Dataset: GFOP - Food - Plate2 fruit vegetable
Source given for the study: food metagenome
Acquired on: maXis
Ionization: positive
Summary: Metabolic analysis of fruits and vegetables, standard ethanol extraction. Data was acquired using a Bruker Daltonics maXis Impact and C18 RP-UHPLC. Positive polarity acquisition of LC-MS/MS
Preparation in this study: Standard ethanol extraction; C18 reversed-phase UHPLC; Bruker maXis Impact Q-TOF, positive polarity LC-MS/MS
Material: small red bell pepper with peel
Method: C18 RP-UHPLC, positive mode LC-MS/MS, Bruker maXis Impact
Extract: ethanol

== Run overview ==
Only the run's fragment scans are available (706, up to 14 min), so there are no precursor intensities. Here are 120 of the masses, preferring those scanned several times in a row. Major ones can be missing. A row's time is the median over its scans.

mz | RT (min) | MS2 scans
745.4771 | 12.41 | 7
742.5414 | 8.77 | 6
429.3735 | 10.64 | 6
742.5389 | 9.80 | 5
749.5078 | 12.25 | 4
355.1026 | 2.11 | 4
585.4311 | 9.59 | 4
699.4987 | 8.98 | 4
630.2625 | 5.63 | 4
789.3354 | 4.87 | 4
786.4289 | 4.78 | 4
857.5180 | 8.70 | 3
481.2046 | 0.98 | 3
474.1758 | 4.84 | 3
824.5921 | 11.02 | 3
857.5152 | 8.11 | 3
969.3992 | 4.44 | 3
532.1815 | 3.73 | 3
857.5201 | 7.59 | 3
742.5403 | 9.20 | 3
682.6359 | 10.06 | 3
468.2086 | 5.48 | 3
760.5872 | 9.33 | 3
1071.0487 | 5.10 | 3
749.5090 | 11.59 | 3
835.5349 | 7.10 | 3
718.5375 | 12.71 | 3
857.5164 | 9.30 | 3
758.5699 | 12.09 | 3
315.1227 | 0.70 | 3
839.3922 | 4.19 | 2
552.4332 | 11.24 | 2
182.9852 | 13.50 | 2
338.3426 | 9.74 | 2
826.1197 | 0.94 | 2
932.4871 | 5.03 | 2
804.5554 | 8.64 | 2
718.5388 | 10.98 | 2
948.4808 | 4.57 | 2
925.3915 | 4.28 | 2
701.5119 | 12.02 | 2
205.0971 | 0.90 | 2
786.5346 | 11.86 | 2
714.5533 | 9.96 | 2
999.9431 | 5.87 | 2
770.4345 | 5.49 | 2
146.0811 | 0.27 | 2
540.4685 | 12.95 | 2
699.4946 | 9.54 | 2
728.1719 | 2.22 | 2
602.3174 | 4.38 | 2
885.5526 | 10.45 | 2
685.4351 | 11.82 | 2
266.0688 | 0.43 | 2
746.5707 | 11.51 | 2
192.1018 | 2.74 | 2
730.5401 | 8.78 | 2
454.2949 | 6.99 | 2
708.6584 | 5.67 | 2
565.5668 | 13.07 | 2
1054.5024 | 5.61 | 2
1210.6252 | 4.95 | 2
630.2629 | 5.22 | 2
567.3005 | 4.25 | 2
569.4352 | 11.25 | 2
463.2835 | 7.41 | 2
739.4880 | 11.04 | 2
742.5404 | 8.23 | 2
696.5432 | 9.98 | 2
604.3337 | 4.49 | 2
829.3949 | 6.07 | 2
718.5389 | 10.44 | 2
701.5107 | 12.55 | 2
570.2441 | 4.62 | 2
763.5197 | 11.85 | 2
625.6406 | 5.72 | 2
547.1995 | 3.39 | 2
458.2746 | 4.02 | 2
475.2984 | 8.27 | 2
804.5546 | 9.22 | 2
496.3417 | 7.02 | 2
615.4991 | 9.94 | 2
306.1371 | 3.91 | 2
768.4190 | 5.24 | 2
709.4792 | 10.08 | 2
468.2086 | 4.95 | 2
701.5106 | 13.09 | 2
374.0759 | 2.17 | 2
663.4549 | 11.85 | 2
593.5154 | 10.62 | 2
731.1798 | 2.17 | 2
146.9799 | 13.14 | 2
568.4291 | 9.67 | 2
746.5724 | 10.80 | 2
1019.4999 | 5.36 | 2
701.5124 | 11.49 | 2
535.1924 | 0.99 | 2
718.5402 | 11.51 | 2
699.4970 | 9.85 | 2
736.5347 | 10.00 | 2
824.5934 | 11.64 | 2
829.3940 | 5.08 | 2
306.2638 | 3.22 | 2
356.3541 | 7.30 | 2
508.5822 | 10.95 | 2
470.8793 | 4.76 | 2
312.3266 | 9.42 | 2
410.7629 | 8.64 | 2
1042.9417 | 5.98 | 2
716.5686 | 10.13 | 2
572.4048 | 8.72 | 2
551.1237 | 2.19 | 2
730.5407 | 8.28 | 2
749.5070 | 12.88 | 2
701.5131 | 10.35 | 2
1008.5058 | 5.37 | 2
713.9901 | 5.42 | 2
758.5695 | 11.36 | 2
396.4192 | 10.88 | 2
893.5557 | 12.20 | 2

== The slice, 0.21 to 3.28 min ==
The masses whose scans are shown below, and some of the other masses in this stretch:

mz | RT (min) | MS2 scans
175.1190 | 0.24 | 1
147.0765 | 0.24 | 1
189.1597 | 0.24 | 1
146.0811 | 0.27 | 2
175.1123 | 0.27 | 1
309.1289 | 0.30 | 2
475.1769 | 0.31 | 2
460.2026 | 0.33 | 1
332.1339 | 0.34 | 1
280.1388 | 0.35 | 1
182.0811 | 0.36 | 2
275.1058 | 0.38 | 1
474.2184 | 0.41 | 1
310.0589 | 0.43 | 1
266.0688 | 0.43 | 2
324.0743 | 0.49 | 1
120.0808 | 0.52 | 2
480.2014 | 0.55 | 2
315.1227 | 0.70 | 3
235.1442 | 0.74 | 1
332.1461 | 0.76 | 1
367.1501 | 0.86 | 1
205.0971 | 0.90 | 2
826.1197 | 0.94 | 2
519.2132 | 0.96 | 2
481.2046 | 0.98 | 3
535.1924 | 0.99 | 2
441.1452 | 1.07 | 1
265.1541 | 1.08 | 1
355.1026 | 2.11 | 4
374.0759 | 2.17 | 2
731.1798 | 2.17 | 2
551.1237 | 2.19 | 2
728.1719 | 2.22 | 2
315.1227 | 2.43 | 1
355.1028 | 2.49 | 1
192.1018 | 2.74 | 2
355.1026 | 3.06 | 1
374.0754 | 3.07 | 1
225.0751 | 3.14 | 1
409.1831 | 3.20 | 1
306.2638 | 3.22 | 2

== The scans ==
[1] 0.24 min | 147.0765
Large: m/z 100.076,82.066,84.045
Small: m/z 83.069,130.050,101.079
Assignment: The ion is C5H11N2O3+.

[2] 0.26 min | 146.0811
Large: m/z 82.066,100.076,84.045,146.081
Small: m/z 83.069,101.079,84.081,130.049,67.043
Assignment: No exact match. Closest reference: threonine, CC(O)C(N)C(=O)O ([M+H]+ 120.0655), shifted by +26.0157 (+C2H2). That gives C6H11NO3 ([M+H]+). Likely change: C2H2 more (two carbons and a double bond). The formula is firmer than the structure.
Peak assignments: 82.066 = C5H8N+; 84.045 = C4H6NO+; 100.076 = C5H10NO+; 146.081 = C6H12NO3+ (precursor)

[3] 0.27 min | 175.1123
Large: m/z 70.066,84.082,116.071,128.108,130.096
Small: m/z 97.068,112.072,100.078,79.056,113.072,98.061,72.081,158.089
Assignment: Formula: undetermined. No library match.

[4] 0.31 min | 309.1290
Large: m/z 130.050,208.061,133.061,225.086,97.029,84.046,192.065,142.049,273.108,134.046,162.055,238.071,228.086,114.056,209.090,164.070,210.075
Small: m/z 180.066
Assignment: Likely formula C11H20N2O8 ([M+H]+, ion C11H21N2O8+). Confidence 0.97. Class: Carboxylic acids and derivatives.
Peak assignments: 84.046 = C4H6NO+; 97.029 = C5H5O2+; 114.056 = C5H8NO2+; 130.050 = C5H8NO3+; 133.061 = C4H9N2O3+; 134.046 = C4H8NO4+; 142.049 = C6H8NO3+; 162.055 = C9H8NO2+; 164.070 = C9H10NO2+; 180.066 = C9H10NO3+; 192.065 = C10H10NO3+; 208.061 = C10H10NO4+; 210.075 = C10H12NO4+; 225.086 = C10H13N2O4+; 228.086 = C10H14NO5+; 238.071 = C11H12NO5+; 273.108 = C11H17N2O6+
Chance of each structure for C11H20N2O8 [M+H]+: NC(=O)CCC(NCC(=O)C(O)C(O)C(O)CO)C(=O)O (0.47); not listed (0.53)

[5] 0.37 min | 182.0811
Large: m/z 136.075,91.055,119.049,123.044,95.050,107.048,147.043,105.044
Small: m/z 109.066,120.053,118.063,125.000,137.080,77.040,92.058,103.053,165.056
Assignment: Level 2: Tyrosine | C9H11NO3 | [M+H]+ | NC(Cc1ccc(O)cc1)C(=O)O. Compound class: Organic acids and derivatives > Carboxylic acids and derivatives.
Peak assignments: 91.055 = C7H7+ benzyl/tropylium; 95.050 = C6H7O+; 107.048 = C7H7O+ hydroxybenzyl; 119.049 = C8H7O+; 123.044 = C7H7O2+; 136.075 = C8H10NO+ tyrosine immonium; 147.043 = C9H7O2+; 165.056 = C9H9O3+

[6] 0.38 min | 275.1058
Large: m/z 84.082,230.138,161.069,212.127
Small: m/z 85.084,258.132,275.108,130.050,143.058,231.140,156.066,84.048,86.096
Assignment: Low-mass fragments fit 130.050 C5H8NO3+, 84.082 C5H10N+. Tentative formulas, best first: C11H19N2O4S+, score 0.16. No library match.

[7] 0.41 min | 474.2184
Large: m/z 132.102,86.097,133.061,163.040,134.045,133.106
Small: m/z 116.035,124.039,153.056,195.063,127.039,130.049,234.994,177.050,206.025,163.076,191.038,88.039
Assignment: Low-mass fragments fit 153.056 C8H9O3+, 116.035 C4H6NO3+, 86.097 C5H12N+. Formula: undetermined. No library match.

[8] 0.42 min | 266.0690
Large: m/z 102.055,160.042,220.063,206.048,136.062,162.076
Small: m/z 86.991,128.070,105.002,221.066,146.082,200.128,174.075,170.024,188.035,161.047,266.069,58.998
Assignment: Tentatively O=C(O)CCCC(NC(CS)C(=O)O)C(=O)O (C9H15NO6S, [M+H]+). Confidence 0.51. Class: Carboxylic acids and derivatives.
Peak assignments: 102.055 = C4H8NO2+; 105.002 = C3H5O2S+; 128.070 = C6H10NO2+; 146.082 = C6H12NO3+; 160.042 = C6H10NO2S+; 162.076 = C6H12NO4+; 174.075 = C7H12NO4+; 206.048 = C7H12NO4S+; 220.063 = C8H14NO4S+; 266.069 = C9H16NO6S+ (precursor)
Chance of each structure for C9H15NO6S [M+H]+: O=C(O)CCCC(NC(CS)C(=O)O)C(=O)O (0.51); 2-[bis(2-carboxyethyl)amino]-3-sulfanylpropanoic acid, O=C(O)CCN(CCC(=O)O)C(CS)C(=O)O (0.16); CC(=O)OC(C)C(NC(CS)C(=O)O)C(=O)O (in silico) (0.03); not listed (0.30)

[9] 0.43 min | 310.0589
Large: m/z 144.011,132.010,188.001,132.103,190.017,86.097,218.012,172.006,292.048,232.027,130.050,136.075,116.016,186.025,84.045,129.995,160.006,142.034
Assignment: Neutral losses: H2O to 292.048, C6H12O6 to 129.995. Low-mass fragments fit 132.103 C6H14NO2+, 130.050 C5H8NO3+, 86.097 C5H12N+, 84.045 C4H6NO+. Formula: undetermined. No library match.

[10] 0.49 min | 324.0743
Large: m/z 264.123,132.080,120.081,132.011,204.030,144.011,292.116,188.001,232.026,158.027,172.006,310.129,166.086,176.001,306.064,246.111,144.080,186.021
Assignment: Likely formula C11H17NO8S ([M+H]+, ion C11H18NO8S+). A better scan would help confirm this. Confidence 0.74.
Peak assignments: 120.081 = C8H10N+; 132.011 = C4H6NO2S+; 132.080 = C9H10N+; 144.011 = C5H6NO2S+; 144.080 = C10H10N+; 158.027 = C6H8NO2S+; 166.086 = C9H12NO2+; 172.006 = C6H6NO3S+; 176.001 = C5H6NO4S+; 188.001 = C6H6NO4S+; 204.030 = C10H6NO4+; 306.064 = C11H16NO7S+

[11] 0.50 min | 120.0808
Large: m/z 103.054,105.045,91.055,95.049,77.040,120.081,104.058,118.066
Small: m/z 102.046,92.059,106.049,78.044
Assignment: The ion is C8H10N+. Confidence 1.00.
Peak assignments: 77.040 = C6H5+; 91.055 = C7H7+; 103.054 = C8H7+; 120.081 = C8H10N+ (precursor)

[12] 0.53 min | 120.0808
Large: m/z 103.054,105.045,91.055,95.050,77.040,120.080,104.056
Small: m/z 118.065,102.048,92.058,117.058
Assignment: Best ion formula, uncertain: C8H10N+. May be an in-source fragment. Confidence 0.82.
Peak assignments: 91.055 = C7H7+; 103.054 = C8H7+; 120.080 = C8H10N+ (precursor)

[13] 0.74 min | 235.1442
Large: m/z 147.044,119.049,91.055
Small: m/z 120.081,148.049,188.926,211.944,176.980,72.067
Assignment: Tentatively Coumaroyl putrescin, NCCCCNC(=O)C=Cc1ccc(O)cc1 (C13H18N2O2, [M+H]+). Confidence 0.57.
Peak assignments: 91.055 = C7H7+; 119.049 = C8H7O+; 120.081 = C8H10N+; 147.044 = C9H7O2+
Chance of each structure for C13H18N2O2 [M+H]+: Coumaroyl putrescin, NCCCCNC(=O)C=Cc1ccc(O)cc1 (0.57); not listed (0.43)

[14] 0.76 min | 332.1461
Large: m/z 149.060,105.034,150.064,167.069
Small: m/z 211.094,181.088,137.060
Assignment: Likely Diethylene glycol dibenzoate, O=C(OCCOCCOC(=O)c1ccccc1)c1ccccc1 or a close isomer (C18H18O5, [M+NH4]+). Confidence 0.87. Class: Benzene and substituted derivatives.
Peak assignments: 105.034 = C7H5O+; 137.060 = C8H9O2+; 149.060 = C9H9O2+
Chance of each structure for C18H18O5 [M+NH4]+: Diethylene glycol dibenzoate, O=C(OCCOCCOC(=O)c1ccccc1)c1ccccc1 (0.48); not listed (0.52)

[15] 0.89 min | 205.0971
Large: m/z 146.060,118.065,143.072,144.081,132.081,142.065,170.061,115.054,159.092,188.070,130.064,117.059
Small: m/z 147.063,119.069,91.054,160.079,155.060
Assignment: Putatively Tryptophan (C11H12N2O2, [M+H]+): NC(Cc1c[nH]c2ccccc12)C(=O)O.
Peak assignments: 91.054 = C7H7+; 115.054 = C9H7+; 117.059 = C8H7N+•; 118.065 = C8H8N+; 130.064 = C9H8N+ indolylmethyl (quinolinium); 132.081 = C9H10N+; 142.065 = C10H8N+; 143.072 = C10H9N+•; 144.081 = C10H10N+; 146.060 = C9H8NO+; 159.092 = C10H11N2+ tryptophan immonium; 170.061 = C11H8NO+; 188.070 = C11H10NO2+

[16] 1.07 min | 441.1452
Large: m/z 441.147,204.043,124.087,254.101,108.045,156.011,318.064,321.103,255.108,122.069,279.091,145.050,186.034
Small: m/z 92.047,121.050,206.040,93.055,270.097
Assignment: Likely Cc1cc(C)nc(NS(=O)(=O)c2ccc(NC3OC(CO)C(O)C(O)C3O)cc2)n1 (C18H24N4O7S, [M+H]+). Confidence 0.74. Class: Benzene and substituted derivatives.
Peak assignments: 93.055 = C3H9O3+; 108.045 = C6H6NO+; 124.087 = C6H10N3+; 156.011 = C6H6NO2S+; 270.097 = C12H16NO6+; 318.064 = C12H16NO7S+; 441.147 = C18H25N4O7S+ (precursor)
Chance of each structure for C18H24N4O7S [M+H]+: Cc1cc(C)nc(NS(=O)(=O)c2ccc(NC3OC(CO)C(O)C(O)C3O)cc2)n1 (0.74); not listed (0.26)

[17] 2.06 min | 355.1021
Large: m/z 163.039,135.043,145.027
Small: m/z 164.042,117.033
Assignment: Level 2: Chlorogenic Acid | C16H18O9 | [M+H]+ | O=C(O)C1(O)CC(O)C(O)C(OC(=O)C=Cc2ccc(O)c(O)c2)C1 Ambiguous: Cryptochlorogenic acid (O=C(C=Cc1ccc(O)c(O)c1)OC1C(O)CC(O)(C(=O)O)CC1O) fits too.
Peak assignments: 117.033 = C8H5O+; 135.043 = C8H7O2+; 163.039 = C9H7O3+

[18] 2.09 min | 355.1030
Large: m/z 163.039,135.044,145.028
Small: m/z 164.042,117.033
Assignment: Chlorogenic Acid, C16H18O9, [M+H]+, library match (level 2). SMILES O=C(C=Cc1ccc(O)c(O)c1)OC1CC(O)(C(=O)O)CC(O)C1O Alternative with the same formula: Cryptochlorogenic acid (O=C(C=Cc1ccc(O)c(O)c1)OC1C(O)CC(O)(C(=O)O)CC1O).
Peak assignments: 117.033 = C8H5O+; 135.044 = C8H7O2+; 145.028 = C9H5O2+; 163.039 = C9H7O3+

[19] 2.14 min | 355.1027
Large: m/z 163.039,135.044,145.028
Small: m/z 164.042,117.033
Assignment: Chlorogenic Acid, C16H18O9, [M+H]+, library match (level 2). SMILES O=C(C=Cc1ccc(O)c(O)c1)OC1CC(O)(C(=O)O)CC(O)C1O Could also be Cryptochlorogenic acid (O=C(C=Cc1ccc(O)c(O)c1)OC1C(O)CC(O)(C(=O)O)CC1O). Compound class: Organooxygen compounds.
Peak assignments: 117.033 = C8H5O+; 135.044 = C8H7O2+; 145.028 = C9H5O2+; 163.039 = C9H7O3+

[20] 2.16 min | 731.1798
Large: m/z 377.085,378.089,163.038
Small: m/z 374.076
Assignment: Comes out with scan 17, and together they fit one molecule, C16H18O9, as [M+H]+ there and [2M+Na]+ here. The ion is then C32H36NaO18+.
Peak assignments: 163.038 = C9H7O3+

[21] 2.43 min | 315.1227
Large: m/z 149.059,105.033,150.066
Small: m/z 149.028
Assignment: Likely Diethylene glycol dibenzoate, O=C(OCCOCCOC(=O)c1ccccc1)c1ccccc1 or a close isomer (C18H18O5, [M+H]+). Confidence 0.89.
Peak assignments: 105.033 = C7H5O+; 149.059 = C9H9O2+
Chance of each structure for C18H18O5 [M+H]+: Diethylene glycol dibenzoate, O=C(OCCOCCOC(=O)c1ccccc1)c1ccccc1 (0.42); not listed (0.58)

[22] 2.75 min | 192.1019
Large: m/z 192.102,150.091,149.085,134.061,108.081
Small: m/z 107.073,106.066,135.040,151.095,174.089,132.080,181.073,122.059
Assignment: The ion is C11H14NO2+. Confidence 1.00. Class: Pyridines and derivatives.
Peak assignments: 106.066 = C7H8N+; 107.073 = C7H9N+•; 108.081 = C7H10N+; 132.080 = C9H10N+; 134.061 = C8H8NO+; 149.085 = C9H11NO+•; 150.091 = C9H12NO+; 192.102 = C11H14NO2+ (precursor)

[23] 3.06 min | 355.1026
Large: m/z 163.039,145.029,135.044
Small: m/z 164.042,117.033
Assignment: Level 2: Chlorogenic Acid | C16H18O9 | [M+H]+ | O=C(C=Cc1ccc(O)c(O)c1)OC1CC(O)(C(=O)O)CC(O)C1O Alternative with the same formula: Cryptochlorogenic acid (O=C(C=Cc1ccc(O)c(O)c1)OC1C(O)CC(O)(C(=O)O)CC1O). (Organic oxygen compounds > Organooxygen compounds).
Peak assignments: 117.033 = C8H5O+; 135.044 = C8H7O2+; 145.029 = C9H5O2+; 163.039 = C9H7O3+

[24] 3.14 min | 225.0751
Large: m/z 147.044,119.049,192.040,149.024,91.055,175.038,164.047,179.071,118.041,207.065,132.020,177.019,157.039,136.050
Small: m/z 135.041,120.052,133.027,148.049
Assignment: Tentatively Sinapic acid, COc1cc(C=CC(=O)O)cc(OC)c1O (C11H12O5, [M+H]+). Confidence 0.56. Class: Cinnamic acids and derivatives.
Peak assignments: 91.055 = C7H7+; 118.041 = C8H6O+•; 119.049 = C8H7O+; 147.044 = C9H7O2+; 149.024 = C8H5O3+; 164.047 = C9H8O3+•; 177.019 = C9H5O4+; 179.071 = C10H11O3+; 207.065 = C11H11O4+
Chance of each structure for C11H12O5 [M+H]+: Sinapic acid, COc1cc(C=CC(=O)O)cc(OC)c1O (0.56); 3-(3-hydroxy-4,5-dimethoxyphenyl)prop-2-enoic acid, COc1cc(C=CC(=O)O)cc(O)c1OC (0.08); not listed (0.36)

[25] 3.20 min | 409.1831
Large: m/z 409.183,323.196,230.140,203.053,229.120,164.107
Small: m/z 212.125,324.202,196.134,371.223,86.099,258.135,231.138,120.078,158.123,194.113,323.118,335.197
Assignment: Likely formula C19H30O8 ([M+Na]+, ion C19H30NaO8+).

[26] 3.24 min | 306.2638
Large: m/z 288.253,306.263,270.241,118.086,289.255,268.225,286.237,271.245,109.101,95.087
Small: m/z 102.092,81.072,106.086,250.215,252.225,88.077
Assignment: The ion is C16H36NO4+. Confidence 0.96.
Peak assignments: 88.077 = C4H10NO+; 95.087 = C7H11+; 102.092 = C5H12NO+; 106.086 = C4H12NO2+; 109.101 = C8H13+; 118.086 = C5H12NO2+; 270.241 = C16H32NO2+; 288.253 = C16H34NO3+; 306.263 = C16H36NO4+ (precursor)

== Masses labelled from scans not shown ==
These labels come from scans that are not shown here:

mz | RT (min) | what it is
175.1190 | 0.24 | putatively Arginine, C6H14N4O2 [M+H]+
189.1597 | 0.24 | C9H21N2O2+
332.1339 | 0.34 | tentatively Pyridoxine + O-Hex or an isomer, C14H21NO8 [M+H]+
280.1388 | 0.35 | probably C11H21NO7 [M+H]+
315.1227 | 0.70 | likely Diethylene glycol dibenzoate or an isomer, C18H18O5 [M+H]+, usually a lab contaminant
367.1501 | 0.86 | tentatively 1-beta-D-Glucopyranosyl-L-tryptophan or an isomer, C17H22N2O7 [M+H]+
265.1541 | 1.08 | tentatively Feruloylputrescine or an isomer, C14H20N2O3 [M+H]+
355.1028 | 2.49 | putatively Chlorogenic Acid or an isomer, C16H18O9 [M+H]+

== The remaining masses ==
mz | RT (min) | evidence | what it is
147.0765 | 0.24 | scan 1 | probably C5H11N2O3+
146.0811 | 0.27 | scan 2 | probably C6H11NO3 [M+H]+
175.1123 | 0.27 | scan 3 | unassigned
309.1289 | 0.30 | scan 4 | probably C11H20N2O8 [M+H]+
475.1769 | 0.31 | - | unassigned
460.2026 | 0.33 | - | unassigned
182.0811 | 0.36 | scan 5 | putatively Tyrosine, C9H11NO3 [M+H]+
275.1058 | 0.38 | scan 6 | unassigned
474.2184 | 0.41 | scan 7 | unassigned
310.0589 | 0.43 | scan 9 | unassigned
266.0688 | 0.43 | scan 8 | tentatively O=C(O)CCCC(NC(CS)C(=O)O)C(=O)O, C9H15NO6S [M+H]+
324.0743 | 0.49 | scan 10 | probably C11H17NO8S [M+H]+
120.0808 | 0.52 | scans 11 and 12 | C8H10N+
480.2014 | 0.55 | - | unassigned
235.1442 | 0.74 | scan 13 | tentatively Coumaroyl putrescin, C13H18N2O2 [M+H]+
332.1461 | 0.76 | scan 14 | likely Diethylene glycol dibenzoate or an isomer, C18H18O5 [M+NH4]+, usually a lab contaminant
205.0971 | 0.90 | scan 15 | putatively Tryptophan, C11H12N2O2 [M+H]+
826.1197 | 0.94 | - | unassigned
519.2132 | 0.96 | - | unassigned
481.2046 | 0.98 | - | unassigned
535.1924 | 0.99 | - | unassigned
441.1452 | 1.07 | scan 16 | likely Cc1cc(C)nc(NS(=O)(=O)c2ccc(NC3OC(CO)C(O)C(O)C3O)cc2)n1, C18H24N4O7S [M+H]+
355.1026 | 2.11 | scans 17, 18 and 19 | putatively Chlorogenic Acid or an isomer, C16H18O9 [M+H]+
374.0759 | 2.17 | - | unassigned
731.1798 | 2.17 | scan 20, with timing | probably [2M+Na]+ of the molecule that gives 355.1026 (putatively Chlorogenic Acid or an isomer)
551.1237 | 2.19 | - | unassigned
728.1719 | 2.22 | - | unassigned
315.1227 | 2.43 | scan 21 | likely Diethylene glycol dibenzoate or an isomer, C18H18O5 [M+H]+, usually a lab contaminant
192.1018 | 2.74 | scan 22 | C11H14NO2+
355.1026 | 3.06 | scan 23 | putatively Chlorogenic Acid or an isomer, C16H18O9 [M+H]+
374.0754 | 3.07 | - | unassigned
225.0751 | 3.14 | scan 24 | tentatively Sinapic acid, C11H12O5 [M+H]+
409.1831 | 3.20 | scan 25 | probably C19H30O8 [M+Na]+
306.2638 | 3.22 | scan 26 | C16H36NO4+

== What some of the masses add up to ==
- At 2.11 min, 2 masses probably come from one molecule, putatively Chlorogenic Acid or an isomer (C16H18O9): 355.1026 [M+H]+ and 731.1798 [2M+Na]+.